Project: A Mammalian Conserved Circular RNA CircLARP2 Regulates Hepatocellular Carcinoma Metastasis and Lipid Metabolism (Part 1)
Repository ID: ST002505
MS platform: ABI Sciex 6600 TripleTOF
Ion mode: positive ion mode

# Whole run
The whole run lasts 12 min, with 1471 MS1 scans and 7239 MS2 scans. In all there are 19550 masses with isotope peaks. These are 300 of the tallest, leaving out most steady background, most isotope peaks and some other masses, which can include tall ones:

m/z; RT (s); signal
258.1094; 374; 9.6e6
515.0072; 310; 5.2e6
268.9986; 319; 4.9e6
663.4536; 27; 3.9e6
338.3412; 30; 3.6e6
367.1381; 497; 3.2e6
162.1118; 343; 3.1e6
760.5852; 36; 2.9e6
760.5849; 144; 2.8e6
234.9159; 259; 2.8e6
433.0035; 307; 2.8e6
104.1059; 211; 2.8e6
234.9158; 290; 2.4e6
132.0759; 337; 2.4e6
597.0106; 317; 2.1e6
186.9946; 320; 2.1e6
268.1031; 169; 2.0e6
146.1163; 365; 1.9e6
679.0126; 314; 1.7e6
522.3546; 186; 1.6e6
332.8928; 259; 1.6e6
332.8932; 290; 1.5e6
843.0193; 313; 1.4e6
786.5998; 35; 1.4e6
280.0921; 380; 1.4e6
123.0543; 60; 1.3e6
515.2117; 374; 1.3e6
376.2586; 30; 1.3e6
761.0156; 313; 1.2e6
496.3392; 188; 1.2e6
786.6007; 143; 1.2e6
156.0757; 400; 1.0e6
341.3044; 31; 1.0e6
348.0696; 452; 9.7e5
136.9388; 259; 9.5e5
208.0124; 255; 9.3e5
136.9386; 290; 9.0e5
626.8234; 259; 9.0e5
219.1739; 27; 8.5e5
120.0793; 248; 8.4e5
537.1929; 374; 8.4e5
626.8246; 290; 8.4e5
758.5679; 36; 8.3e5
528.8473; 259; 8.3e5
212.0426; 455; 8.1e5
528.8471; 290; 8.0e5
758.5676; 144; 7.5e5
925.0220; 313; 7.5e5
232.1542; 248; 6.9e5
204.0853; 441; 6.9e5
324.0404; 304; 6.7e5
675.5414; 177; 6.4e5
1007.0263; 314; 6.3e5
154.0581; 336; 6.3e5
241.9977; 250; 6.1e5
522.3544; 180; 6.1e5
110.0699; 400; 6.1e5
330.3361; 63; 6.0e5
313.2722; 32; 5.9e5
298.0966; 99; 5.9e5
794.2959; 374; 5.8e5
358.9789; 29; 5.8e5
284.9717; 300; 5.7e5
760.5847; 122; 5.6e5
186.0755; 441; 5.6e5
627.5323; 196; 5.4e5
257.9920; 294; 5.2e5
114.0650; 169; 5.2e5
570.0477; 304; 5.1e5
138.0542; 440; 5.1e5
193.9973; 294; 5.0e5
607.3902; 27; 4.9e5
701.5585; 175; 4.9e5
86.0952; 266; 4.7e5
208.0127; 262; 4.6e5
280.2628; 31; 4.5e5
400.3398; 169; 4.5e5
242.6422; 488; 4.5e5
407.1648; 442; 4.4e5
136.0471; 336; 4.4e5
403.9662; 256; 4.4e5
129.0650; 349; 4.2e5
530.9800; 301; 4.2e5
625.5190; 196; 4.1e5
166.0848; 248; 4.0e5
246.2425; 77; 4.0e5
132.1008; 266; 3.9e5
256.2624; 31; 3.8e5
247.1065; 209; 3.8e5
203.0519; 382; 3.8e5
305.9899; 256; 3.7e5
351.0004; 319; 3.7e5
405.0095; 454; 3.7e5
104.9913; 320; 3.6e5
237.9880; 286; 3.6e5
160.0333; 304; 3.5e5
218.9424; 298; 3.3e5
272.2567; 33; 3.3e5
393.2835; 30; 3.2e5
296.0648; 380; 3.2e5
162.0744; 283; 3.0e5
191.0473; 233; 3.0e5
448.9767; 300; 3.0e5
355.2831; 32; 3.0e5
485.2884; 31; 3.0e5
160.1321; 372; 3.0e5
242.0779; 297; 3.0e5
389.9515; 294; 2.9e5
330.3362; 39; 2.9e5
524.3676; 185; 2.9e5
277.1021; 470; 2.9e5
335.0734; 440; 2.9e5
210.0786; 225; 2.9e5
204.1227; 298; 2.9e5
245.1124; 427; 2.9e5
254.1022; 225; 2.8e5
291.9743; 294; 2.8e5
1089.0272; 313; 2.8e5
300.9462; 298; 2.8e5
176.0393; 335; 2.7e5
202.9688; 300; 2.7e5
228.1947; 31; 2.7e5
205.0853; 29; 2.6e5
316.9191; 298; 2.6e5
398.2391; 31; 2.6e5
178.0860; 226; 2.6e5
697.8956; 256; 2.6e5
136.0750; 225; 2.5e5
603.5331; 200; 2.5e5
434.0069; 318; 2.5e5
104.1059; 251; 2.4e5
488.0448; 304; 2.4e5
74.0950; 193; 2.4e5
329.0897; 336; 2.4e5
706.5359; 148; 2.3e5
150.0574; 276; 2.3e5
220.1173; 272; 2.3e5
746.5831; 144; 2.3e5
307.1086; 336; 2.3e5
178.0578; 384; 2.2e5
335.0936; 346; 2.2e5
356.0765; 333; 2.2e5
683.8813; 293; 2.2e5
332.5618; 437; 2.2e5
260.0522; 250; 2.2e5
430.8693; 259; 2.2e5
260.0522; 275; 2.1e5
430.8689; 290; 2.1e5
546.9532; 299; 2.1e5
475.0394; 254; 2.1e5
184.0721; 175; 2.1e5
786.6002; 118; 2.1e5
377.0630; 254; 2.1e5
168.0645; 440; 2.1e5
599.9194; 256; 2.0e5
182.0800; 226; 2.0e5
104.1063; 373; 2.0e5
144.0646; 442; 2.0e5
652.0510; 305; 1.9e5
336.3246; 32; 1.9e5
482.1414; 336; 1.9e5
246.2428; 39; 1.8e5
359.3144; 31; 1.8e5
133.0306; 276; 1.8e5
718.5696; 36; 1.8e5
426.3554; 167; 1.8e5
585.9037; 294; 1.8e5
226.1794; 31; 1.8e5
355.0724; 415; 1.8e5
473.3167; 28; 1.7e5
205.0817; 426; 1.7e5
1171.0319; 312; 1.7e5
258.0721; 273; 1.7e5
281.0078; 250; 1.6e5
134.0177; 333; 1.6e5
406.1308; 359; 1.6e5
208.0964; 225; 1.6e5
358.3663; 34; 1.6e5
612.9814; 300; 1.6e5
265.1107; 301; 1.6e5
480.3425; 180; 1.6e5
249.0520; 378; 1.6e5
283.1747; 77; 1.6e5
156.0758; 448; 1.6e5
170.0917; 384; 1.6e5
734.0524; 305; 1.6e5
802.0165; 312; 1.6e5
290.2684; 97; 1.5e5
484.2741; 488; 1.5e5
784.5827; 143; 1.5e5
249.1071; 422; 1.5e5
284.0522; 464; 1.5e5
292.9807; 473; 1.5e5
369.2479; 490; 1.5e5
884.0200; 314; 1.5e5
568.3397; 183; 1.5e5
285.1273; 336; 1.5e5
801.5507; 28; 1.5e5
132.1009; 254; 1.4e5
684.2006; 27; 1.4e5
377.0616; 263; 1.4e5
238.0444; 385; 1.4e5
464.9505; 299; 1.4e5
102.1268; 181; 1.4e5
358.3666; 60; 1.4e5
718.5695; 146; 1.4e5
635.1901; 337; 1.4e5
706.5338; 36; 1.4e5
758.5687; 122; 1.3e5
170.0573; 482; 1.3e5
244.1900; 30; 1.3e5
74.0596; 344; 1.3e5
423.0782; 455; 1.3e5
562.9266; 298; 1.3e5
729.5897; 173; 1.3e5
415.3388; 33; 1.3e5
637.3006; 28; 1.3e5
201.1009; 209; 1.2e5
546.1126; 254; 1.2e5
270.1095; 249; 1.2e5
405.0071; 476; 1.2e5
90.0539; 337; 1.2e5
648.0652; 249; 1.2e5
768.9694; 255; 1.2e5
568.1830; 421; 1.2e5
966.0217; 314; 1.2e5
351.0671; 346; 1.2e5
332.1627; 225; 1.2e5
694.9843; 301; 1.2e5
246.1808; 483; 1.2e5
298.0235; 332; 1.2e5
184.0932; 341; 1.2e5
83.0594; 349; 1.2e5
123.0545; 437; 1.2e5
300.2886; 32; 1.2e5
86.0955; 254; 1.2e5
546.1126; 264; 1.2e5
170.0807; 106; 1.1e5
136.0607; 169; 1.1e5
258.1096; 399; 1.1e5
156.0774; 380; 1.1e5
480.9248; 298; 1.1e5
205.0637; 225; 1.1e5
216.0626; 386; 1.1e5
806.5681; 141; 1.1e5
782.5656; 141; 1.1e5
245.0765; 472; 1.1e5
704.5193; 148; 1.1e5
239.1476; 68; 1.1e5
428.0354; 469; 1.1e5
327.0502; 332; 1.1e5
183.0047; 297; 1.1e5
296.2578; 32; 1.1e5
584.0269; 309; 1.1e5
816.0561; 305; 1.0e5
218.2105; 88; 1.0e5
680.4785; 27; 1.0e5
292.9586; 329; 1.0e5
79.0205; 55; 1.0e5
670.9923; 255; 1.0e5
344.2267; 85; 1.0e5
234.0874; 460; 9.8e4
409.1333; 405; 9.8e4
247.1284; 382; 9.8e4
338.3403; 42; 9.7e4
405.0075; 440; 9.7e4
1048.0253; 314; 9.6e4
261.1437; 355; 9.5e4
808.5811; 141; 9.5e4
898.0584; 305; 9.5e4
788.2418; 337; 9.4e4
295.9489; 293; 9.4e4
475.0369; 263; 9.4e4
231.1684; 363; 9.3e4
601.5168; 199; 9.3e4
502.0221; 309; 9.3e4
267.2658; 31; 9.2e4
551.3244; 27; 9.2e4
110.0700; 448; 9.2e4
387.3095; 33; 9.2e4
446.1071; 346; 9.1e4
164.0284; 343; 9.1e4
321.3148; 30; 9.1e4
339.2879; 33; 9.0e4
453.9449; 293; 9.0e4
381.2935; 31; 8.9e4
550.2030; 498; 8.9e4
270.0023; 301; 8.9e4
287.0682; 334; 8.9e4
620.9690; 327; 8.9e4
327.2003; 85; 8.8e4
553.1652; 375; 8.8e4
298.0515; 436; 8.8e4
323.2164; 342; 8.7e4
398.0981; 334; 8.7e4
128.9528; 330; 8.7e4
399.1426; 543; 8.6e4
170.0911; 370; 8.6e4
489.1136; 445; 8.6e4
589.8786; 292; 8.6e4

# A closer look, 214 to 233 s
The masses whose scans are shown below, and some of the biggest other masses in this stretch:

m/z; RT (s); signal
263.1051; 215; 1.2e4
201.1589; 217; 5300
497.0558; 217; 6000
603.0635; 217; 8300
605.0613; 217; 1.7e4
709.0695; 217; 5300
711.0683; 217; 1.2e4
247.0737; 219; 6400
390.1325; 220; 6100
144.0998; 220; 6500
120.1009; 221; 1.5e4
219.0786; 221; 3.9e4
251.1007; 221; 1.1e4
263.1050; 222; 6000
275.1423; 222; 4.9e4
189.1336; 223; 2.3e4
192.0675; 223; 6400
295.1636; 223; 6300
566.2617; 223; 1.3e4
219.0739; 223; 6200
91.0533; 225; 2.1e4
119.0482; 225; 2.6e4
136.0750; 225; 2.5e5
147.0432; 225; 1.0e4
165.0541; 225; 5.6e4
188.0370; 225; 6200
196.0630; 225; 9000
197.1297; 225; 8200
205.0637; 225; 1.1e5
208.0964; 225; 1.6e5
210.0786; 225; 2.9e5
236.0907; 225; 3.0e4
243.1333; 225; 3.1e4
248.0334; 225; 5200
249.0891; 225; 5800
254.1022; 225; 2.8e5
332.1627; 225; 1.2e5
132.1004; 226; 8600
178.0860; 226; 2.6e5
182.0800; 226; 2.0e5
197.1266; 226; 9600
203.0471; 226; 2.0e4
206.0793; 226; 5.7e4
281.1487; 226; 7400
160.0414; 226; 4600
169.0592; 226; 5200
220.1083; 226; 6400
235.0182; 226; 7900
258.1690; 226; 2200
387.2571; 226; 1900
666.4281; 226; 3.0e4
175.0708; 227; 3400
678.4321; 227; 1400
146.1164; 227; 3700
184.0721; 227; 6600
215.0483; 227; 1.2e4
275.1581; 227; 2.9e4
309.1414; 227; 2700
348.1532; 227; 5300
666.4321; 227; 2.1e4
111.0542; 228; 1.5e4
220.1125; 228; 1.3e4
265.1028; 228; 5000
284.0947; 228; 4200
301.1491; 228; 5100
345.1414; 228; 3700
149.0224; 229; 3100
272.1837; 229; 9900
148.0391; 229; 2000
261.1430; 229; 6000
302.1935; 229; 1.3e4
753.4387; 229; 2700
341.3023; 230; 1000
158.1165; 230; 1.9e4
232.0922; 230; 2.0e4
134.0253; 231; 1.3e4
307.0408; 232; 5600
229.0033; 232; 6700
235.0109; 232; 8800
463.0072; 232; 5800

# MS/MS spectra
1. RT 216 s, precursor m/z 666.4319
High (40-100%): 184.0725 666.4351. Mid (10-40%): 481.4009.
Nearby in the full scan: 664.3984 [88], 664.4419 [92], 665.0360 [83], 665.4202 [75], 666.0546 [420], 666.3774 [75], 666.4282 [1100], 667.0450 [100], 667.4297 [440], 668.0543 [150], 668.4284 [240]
Ion formula probably C33H65NO10P+. (p = 0.80).
Assigned peaks:
m/z 666.4351 C33H65NO10P+ precursor
m/z 481.4009 C26H58O5P+ (C7H7NO5 lost)
m/z 184.0725 C5H15NO4P+

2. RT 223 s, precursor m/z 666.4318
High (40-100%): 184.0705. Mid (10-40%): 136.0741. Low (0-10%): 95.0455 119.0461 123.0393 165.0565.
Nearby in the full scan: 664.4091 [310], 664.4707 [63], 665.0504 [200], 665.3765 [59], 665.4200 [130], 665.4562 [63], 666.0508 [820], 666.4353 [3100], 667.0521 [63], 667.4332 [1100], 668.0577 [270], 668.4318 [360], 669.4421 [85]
Ion formula C33H65NO10P+; adduct and structure open. A better scan would help confirm this.

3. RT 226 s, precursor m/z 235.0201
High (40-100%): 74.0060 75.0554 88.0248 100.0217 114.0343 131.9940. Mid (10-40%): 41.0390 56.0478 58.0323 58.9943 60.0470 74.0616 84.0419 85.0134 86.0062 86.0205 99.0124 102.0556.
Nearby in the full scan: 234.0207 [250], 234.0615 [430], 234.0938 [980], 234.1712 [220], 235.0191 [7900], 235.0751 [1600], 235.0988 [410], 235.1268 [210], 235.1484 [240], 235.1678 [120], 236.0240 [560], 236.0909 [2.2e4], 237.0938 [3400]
Ion formula probably C7H11N2O3S2+.

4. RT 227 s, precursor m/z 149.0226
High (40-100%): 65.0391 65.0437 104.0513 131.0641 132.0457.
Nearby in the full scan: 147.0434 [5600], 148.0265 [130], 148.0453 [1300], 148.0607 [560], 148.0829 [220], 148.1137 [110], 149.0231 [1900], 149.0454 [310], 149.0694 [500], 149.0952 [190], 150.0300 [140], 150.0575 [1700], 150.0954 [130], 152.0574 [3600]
Ion formula probably C8H5O3+. Much of the strong signal is not assigned to this ion.

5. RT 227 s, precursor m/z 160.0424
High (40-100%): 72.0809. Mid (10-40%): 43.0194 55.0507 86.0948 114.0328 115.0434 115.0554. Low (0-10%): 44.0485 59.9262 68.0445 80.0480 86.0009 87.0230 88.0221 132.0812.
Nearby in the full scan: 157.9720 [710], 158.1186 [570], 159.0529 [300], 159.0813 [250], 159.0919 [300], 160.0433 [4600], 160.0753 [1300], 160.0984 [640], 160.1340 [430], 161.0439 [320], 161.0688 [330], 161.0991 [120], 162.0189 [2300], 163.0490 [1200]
Ion formula probably C6H10NO2S+. Much of the strong signal is not assigned to this ion.

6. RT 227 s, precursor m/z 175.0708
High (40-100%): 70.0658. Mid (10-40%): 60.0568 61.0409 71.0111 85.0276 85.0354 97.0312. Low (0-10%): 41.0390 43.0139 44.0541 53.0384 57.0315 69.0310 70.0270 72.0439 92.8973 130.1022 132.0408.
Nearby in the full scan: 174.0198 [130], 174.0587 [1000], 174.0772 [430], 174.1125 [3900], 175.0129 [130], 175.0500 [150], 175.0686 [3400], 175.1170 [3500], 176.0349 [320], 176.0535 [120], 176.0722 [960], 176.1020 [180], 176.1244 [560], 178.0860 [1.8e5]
Fragments with one fitting formula: 70.0658 C4H8N+, 41.0390 C3H5+. Commonly read as 70.0658 (proline immonium), though other structures fit. The spectrum may be mixed.

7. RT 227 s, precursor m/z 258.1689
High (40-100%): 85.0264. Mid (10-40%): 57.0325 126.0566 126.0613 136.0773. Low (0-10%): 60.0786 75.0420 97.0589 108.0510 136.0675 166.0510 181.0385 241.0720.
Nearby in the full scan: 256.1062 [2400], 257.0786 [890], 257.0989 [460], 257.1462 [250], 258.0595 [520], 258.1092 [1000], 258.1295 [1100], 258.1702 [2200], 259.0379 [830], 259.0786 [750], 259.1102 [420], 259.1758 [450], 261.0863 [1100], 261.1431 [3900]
Ion formula probably C13H24NO4+. Much of the strong signal is not assigned to this ion. The spectrum may be mixed.

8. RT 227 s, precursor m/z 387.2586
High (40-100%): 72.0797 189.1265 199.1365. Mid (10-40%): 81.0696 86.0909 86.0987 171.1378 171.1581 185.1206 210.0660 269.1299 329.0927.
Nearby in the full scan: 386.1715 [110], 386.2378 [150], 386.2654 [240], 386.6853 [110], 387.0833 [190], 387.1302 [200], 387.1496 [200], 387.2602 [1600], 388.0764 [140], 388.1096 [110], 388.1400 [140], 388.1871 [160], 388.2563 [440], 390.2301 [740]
Likely formula C18H34N4O5 ([M+H]+, ion C18H35N4O5+). A better scan would help confirm this. (p = 0.93).
Structure candidates for C18H34N4O5 [M+H]+, most likely first:
12% CC(NC(=O)C(NC(=O)C(NC(=O)C(N)C(C)C)C(C)C)C(C)C)C(=O)O (in silico)
88% none of these
Assigned peaks:
m/z 189.1265 C13H17O+
m/z 171.1378 C10H19O2+
m/z 81.0696 C6H9+
m/z 72.0797 C4H10N+

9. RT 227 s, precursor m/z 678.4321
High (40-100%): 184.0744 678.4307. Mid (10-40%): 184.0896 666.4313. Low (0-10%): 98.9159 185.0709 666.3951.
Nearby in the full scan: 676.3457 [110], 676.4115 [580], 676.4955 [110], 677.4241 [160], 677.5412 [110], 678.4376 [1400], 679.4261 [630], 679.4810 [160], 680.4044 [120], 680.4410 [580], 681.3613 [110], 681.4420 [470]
A weak lead: PS 28:1, C34H64NO10P, [M+H]+. (p = 0.59)

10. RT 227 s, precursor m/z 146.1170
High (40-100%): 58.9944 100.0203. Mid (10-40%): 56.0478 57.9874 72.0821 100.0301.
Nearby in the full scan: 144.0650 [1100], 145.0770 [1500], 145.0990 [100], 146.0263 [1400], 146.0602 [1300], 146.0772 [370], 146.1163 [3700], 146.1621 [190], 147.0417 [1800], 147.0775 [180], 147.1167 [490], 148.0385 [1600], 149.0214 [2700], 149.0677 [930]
Ion formula probably C7H16NO2+. Much of the strong signal is not assigned to this ion.

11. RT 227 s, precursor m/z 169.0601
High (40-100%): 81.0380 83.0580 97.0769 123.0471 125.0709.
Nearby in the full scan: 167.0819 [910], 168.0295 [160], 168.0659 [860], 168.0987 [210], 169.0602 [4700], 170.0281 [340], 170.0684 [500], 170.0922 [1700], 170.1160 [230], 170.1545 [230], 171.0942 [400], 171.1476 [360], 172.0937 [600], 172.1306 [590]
Likely formula C7H8N2O3 ([M+H]+, ion C7H9N2O3+). A better scan would help confirm this. (p = 0.88).
Assigned peaks:
m/z 125.0709 C6H9N2O+ (CO2 lost)
m/z 97.0769 C5H9N2+ (C2O3 lost)

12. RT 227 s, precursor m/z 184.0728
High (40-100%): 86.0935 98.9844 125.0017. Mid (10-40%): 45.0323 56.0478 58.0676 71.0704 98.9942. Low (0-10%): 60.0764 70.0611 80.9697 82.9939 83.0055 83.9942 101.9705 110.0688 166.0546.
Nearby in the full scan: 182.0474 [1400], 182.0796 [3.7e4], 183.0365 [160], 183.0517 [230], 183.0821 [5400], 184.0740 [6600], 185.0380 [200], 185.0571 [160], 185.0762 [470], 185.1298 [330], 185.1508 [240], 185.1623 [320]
Ion formula C5H15NO4P+; adduct and structure open. May be an in-source fragment. Much of the strong signal is not assigned to this ion.

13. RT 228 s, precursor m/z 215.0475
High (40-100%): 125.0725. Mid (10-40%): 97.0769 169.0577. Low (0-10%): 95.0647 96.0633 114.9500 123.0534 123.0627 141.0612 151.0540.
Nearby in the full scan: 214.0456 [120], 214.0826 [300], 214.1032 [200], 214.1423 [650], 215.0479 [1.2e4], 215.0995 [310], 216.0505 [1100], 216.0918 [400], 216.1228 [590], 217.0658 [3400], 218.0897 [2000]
Ion formula probably C8H11N2O3S+. This ion alone may not settle the call. Much of the strong signal is not assigned to this ion.

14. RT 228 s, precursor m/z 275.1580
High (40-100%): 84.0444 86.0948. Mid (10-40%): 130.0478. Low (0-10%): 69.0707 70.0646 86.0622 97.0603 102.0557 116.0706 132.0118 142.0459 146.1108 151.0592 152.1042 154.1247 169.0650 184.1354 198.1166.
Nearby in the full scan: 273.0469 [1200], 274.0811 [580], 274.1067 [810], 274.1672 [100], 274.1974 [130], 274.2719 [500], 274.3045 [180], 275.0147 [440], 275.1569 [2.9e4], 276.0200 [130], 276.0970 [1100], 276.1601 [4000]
Likely formula C12H22N2O5 ([M+H]+, ion C12H23N2O5+). Much of the strong signal is not assigned to this ion.

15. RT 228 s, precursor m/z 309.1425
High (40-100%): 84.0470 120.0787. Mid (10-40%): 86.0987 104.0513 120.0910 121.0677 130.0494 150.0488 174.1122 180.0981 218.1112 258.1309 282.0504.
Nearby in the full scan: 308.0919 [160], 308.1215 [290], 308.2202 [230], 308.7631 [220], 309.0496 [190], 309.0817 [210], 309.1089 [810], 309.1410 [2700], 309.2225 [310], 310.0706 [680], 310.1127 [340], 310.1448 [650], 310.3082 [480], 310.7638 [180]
Ion formula probably C15H21N2O5+. Much of the strong signal is not assigned to this ion.

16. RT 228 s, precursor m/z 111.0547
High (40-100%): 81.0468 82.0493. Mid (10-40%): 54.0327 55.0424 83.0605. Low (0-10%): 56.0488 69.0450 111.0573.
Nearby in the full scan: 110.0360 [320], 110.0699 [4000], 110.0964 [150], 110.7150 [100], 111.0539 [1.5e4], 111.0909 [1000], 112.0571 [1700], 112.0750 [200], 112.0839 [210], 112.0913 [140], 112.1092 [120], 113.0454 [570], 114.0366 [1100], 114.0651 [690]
Precursor loses CO to 83.0605. Fragments with one fitting formula: 83.0605 C4H7N2+, 56.0488 C3H6N+, 54.0327 C3H4N+.

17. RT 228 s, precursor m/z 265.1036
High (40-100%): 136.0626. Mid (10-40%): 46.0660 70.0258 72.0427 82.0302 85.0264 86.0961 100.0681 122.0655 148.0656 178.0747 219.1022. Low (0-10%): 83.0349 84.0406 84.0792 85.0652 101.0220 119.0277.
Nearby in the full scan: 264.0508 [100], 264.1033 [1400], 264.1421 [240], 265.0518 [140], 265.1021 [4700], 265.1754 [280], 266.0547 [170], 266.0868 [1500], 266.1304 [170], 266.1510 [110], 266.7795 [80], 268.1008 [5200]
Precursor loses C5H7NO3 to 136.0626. Fragments with one fitting formula: 86.0961 C5H12N+, 46.0660 C2H8N+.

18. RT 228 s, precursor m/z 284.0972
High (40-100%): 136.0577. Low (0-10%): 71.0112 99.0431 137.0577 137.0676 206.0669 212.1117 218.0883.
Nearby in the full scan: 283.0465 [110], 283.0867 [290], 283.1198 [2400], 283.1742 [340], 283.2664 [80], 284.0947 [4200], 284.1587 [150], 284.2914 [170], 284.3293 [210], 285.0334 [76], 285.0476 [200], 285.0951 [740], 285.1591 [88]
Likely formula C10H13N5O5 ([M+H]+, ion C10H14N5O5+). (p = 0.95).
Assigned peaks:
m/z 218.0883 C6H12N5O4+ (C4H2O lost)
m/z 206.0669 C8H8N5O2+ (C2H6O3 lost)
m/z 99.0431 C5H7O2+ (C5H7N5O3 lost)

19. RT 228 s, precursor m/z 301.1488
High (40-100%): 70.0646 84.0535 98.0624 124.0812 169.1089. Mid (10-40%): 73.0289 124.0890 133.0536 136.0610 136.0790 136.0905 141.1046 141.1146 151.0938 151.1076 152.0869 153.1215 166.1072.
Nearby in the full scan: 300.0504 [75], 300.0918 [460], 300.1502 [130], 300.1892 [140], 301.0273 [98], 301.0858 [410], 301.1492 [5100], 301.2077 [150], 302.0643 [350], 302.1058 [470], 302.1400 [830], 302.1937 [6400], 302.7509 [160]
Fragments with one fitting formula: 73.0289 C3H5O2+, 70.0646 C4H8N+. Commonly read as 70.0646 (proline immonium), though other structures fit.

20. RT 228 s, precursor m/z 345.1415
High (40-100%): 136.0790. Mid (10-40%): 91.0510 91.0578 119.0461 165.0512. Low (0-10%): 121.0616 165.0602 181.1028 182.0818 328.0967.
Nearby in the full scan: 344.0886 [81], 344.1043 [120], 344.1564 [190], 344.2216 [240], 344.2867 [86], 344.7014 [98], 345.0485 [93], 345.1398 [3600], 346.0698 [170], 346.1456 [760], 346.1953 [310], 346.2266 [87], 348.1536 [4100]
[M+H]+, C18H20N2O5, NC(Cc1ccc(O)cc1)C(=O)NC(Cc1ccc(O)cc1)C(=O)O, Tyr-Tyr [level 2].
Assigned peaks:
m/z 182.0818 C9H12NO3+ (C9H9NO2 lost)
m/z 121.0616 C3H9N2O3+
m/z 119.0461 C3H7N2O3+
m/z 91.0510 C2H7N2O2+

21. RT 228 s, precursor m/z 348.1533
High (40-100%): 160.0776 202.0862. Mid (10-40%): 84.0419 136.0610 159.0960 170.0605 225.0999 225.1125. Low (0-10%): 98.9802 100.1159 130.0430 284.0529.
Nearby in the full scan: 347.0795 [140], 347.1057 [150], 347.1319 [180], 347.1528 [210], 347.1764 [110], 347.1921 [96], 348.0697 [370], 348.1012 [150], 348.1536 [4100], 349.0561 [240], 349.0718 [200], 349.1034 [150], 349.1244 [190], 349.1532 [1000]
Likely formula C17H21N3O5 ([M+H]+, ion C17H22N3O5+). (p = 0.92). Likely class: Carboxylic acids and derivatives.
Structure candidates for C17H21N3O5 [M+H]+, most likely first:
13% COC(=O)C(Cc1c[nH]c2ccccc12)NC(=O)CCC(N)C(=O)O (in silico)
87% none of these
Assigned peaks:
m/z 225.1125 C12H17O4+ (C5H5N3O lost)
m/z 202.0862 C12H12NO2+ (C5H10N2O3 lost)
m/z 170.0605 C11H8NO+ (C6H14N2O4 lost)
m/z 136.0610 C4H10NO4+

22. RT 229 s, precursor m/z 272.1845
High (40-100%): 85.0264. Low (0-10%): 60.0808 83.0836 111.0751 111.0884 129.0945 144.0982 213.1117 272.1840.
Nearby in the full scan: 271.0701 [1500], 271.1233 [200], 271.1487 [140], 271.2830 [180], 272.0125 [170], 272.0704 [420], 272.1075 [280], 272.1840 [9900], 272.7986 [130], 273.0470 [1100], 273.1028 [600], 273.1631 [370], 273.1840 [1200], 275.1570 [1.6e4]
Ion formula probably C14H26NO4+. The call may need more than this one scan. Much of the strong signal is not assigned to this ion.

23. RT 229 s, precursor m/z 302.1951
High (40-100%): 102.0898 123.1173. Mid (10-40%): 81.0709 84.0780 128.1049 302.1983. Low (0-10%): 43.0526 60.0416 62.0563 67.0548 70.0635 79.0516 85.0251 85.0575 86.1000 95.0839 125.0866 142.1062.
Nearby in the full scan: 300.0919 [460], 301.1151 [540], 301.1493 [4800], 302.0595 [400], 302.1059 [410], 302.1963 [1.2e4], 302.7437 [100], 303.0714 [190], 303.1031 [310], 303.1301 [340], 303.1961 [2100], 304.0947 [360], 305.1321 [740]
Ion formula probably C15H28NO5+. The call may need more than this one scan.

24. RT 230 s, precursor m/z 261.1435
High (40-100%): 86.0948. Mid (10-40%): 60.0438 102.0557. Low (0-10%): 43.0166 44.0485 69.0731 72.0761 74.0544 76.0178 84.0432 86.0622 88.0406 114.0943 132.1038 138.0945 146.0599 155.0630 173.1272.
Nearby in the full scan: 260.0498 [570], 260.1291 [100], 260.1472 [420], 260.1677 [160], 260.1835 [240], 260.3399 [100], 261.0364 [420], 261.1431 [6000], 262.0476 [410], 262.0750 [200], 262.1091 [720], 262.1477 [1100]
Ion formula C11H21N2O5+; adduct and structure open. A better scan would help confirm this. Much of the strong signal is not assigned to this ion.

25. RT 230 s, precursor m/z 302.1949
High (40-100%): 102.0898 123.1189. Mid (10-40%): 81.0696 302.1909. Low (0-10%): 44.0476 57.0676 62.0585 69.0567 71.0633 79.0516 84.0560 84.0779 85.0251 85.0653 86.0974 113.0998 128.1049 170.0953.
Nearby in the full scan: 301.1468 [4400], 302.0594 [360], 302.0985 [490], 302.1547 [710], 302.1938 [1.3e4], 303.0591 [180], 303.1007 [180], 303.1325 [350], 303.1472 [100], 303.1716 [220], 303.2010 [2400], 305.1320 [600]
Fragments with one fitting formula: 86.0974 C5H12N+, 81.0696 C6H9+.

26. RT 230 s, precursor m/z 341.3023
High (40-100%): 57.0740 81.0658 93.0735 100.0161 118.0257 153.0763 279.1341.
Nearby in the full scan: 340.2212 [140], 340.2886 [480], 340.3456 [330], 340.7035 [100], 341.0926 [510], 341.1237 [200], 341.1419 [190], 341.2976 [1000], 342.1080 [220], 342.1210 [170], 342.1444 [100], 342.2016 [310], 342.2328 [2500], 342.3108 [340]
Ion formula probably C21H41O3+. A better scan would help confirm this. Much of the strong signal is not assigned to this ion.

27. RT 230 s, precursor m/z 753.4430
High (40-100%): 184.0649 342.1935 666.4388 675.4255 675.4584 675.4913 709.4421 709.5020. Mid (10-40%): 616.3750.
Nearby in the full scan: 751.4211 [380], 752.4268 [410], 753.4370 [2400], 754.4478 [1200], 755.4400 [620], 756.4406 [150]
Formula candidates: C47H65N2O2S2+, score 0.12.

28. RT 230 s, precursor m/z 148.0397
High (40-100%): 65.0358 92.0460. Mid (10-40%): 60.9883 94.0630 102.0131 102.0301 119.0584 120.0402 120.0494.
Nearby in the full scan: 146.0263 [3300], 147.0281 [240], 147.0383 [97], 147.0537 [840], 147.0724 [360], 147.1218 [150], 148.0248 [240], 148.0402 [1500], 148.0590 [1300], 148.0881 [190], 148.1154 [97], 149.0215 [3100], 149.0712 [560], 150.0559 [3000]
Ion formula probably C8H6NO2+. A better scan would help confirm this. Much of the strong signal is not assigned to this ion. The spectrum may be mixed.

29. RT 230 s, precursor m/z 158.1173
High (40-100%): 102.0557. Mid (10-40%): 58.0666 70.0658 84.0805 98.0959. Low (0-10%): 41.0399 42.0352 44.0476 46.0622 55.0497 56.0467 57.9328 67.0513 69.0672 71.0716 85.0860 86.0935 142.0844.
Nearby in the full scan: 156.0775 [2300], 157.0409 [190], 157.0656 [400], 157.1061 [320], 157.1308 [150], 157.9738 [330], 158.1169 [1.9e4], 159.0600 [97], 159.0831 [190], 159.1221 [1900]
Formula candidates: C8H16NO2+, score 0.58. If right, neutral C8H15NO2, [M+H]+. Assuming C8H16NO2+: fragments: 102.0557 C4H8NO2+, 98.0959 C6H12N+, 84.0805 C5H10N+, 70.0658 C4H8N+. Precursor loses C4H8 to 102.0557, C2H4O2 to 98.0959.

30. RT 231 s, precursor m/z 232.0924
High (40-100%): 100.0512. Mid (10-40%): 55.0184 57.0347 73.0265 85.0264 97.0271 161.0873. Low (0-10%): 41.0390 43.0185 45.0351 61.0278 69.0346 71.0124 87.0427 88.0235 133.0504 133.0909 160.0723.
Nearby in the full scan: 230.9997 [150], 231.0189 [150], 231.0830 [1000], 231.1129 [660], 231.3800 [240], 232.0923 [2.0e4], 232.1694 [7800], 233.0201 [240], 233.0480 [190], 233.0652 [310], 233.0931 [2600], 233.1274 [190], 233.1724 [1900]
Ion formula probably C8H14N3O5+. (p = 0.59).
Assigned peaks:
m/z 160.0723 C5H10N3O3+ (C3H4O2 lost)
m/z 100.0512 C3H6N3O+ (C5H8O4 lost)
m/z 71.0124 C3H3O2+ (C5H11N3O3 lost)
m/z 69.0346 C4H5O+ (C4H9N3O4 lost)
m/z 57.0347 C3H5O+ (C5H9N3O4 lost)
m/z 55.0184 C3H3O+ (C5H11N3O4 lost)
m/z 43.0185 C2H3O+ (C6H11N3O4 lost)

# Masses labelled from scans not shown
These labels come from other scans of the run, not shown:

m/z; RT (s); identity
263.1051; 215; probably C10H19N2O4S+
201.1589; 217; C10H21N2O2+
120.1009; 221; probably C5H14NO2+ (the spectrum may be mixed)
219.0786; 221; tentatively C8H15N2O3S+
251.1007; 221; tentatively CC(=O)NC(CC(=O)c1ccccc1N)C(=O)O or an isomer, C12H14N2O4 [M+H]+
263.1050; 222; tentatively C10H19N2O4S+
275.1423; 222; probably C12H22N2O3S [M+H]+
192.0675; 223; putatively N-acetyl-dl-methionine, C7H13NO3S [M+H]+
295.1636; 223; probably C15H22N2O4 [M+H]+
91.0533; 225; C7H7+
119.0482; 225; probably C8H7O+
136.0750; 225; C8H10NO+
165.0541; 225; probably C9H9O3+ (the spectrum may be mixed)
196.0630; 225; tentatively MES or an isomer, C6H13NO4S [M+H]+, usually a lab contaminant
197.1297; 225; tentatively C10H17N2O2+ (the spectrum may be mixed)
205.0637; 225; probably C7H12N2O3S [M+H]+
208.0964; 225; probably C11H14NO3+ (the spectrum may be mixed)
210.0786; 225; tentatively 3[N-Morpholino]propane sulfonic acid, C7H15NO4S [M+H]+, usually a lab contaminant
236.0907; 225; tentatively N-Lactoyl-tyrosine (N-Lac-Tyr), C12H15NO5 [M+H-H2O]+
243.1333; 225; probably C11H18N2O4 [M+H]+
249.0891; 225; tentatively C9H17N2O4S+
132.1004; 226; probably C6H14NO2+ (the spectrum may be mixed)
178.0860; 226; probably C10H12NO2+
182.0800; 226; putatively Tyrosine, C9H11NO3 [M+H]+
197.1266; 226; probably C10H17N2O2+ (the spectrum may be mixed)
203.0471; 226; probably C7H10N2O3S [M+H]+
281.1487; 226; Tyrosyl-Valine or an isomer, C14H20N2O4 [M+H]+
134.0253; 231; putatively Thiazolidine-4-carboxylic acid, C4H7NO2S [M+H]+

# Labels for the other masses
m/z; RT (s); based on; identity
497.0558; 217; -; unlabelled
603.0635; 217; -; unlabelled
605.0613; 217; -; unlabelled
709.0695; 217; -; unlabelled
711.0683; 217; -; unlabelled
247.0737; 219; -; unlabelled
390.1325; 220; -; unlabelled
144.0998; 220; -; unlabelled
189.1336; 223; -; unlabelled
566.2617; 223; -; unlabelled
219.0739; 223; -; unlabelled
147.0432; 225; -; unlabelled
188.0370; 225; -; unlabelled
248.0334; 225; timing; probably [M+K]+ of the molecule that gives 210.0786 (tentatively 3[N-Morpholino]propane sulfonic acid), usually a lab contaminant
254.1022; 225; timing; probably [M+H]+ of the molecule that gives 236.0907 (tentatively N-Lactoyl-tyrosine (N-Lac-Tyr))
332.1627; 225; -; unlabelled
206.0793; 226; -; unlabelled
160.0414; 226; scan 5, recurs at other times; tentatively C6H10NO2S+ (the spectrum may be mixed) (perhaps background, or a peak's tail)
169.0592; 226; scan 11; probably C7H8N2O3 [M+H]+
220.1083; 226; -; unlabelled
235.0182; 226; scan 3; tentatively C7H11N2O3S2+
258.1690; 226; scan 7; tentatively C13H24NO4+ (the spectrum may be mixed)
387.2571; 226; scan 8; probably C18H34N4O5 [M+H]+
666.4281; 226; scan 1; tentatively C33H65NO10P+
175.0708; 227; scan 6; unlabelled
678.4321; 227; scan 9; tentatively PS 28:1, C34H64NO10P [M+H]+
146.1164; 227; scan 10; tentatively C7H16NO2+ (the spectrum may be mixed)
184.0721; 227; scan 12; probably C5H15NO4P+ (the spectrum may be mixed)
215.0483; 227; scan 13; tentatively C8H11N2O3S+ (the spectrum may be mixed)
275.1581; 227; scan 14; probably C12H22N2O5 [M+H]+ (the spectrum may be mixed)
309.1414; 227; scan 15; tentatively C15H21N2O5+ (the spectrum may be mixed)
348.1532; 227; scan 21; probably C17H21N3O5 [M+H]+
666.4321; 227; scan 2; probably C33H65NO10P+
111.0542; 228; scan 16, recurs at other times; unlabelled (perhaps background, or a peak's tail)
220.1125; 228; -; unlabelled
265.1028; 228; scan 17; unlabelled
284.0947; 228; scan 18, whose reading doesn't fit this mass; unlabelled
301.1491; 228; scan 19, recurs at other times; unlabelled (perhaps background, or a peak's tail)
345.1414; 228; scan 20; putatively Tyr-Tyr, C18H20N2O5 [M+H]+
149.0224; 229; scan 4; tentatively C8H5O3+ (the spectrum may be mixed)
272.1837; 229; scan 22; tentatively C14H26NO4+ (the spectrum may be mixed)
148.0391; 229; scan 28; tentatively C8H6NO2+ (the spectrum may be mixed)
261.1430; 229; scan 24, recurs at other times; probably C11H21N2O5+ (the spectrum may be mixed) (perhaps background, or a peak's tail)
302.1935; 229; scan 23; tentatively C15H28NO5+
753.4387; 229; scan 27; unlabelled
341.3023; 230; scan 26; tentatively C21H41O3+ (the spectrum may be mixed)
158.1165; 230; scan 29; unlabelled
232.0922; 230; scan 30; tentatively C8H14N3O5+
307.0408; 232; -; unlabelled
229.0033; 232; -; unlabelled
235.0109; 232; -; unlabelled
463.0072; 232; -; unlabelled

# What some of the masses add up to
- At 225 s, 2 masses probably come from one molecule, tentatively 3[N-Morpholino]propane sulfonic acid (C7H15NO4S), usually a lab contaminant: 210.0786 [M+H]+ and 248.0334 [M+K]+.
- At 225 s, 2 masses probably come from one molecule, tentatively N-Lactoyl-tyrosine (N-Lac-Tyr) (C12H15NO5): 236.0907 [M+H-H2O]+ and 254.1022 [M+H]+.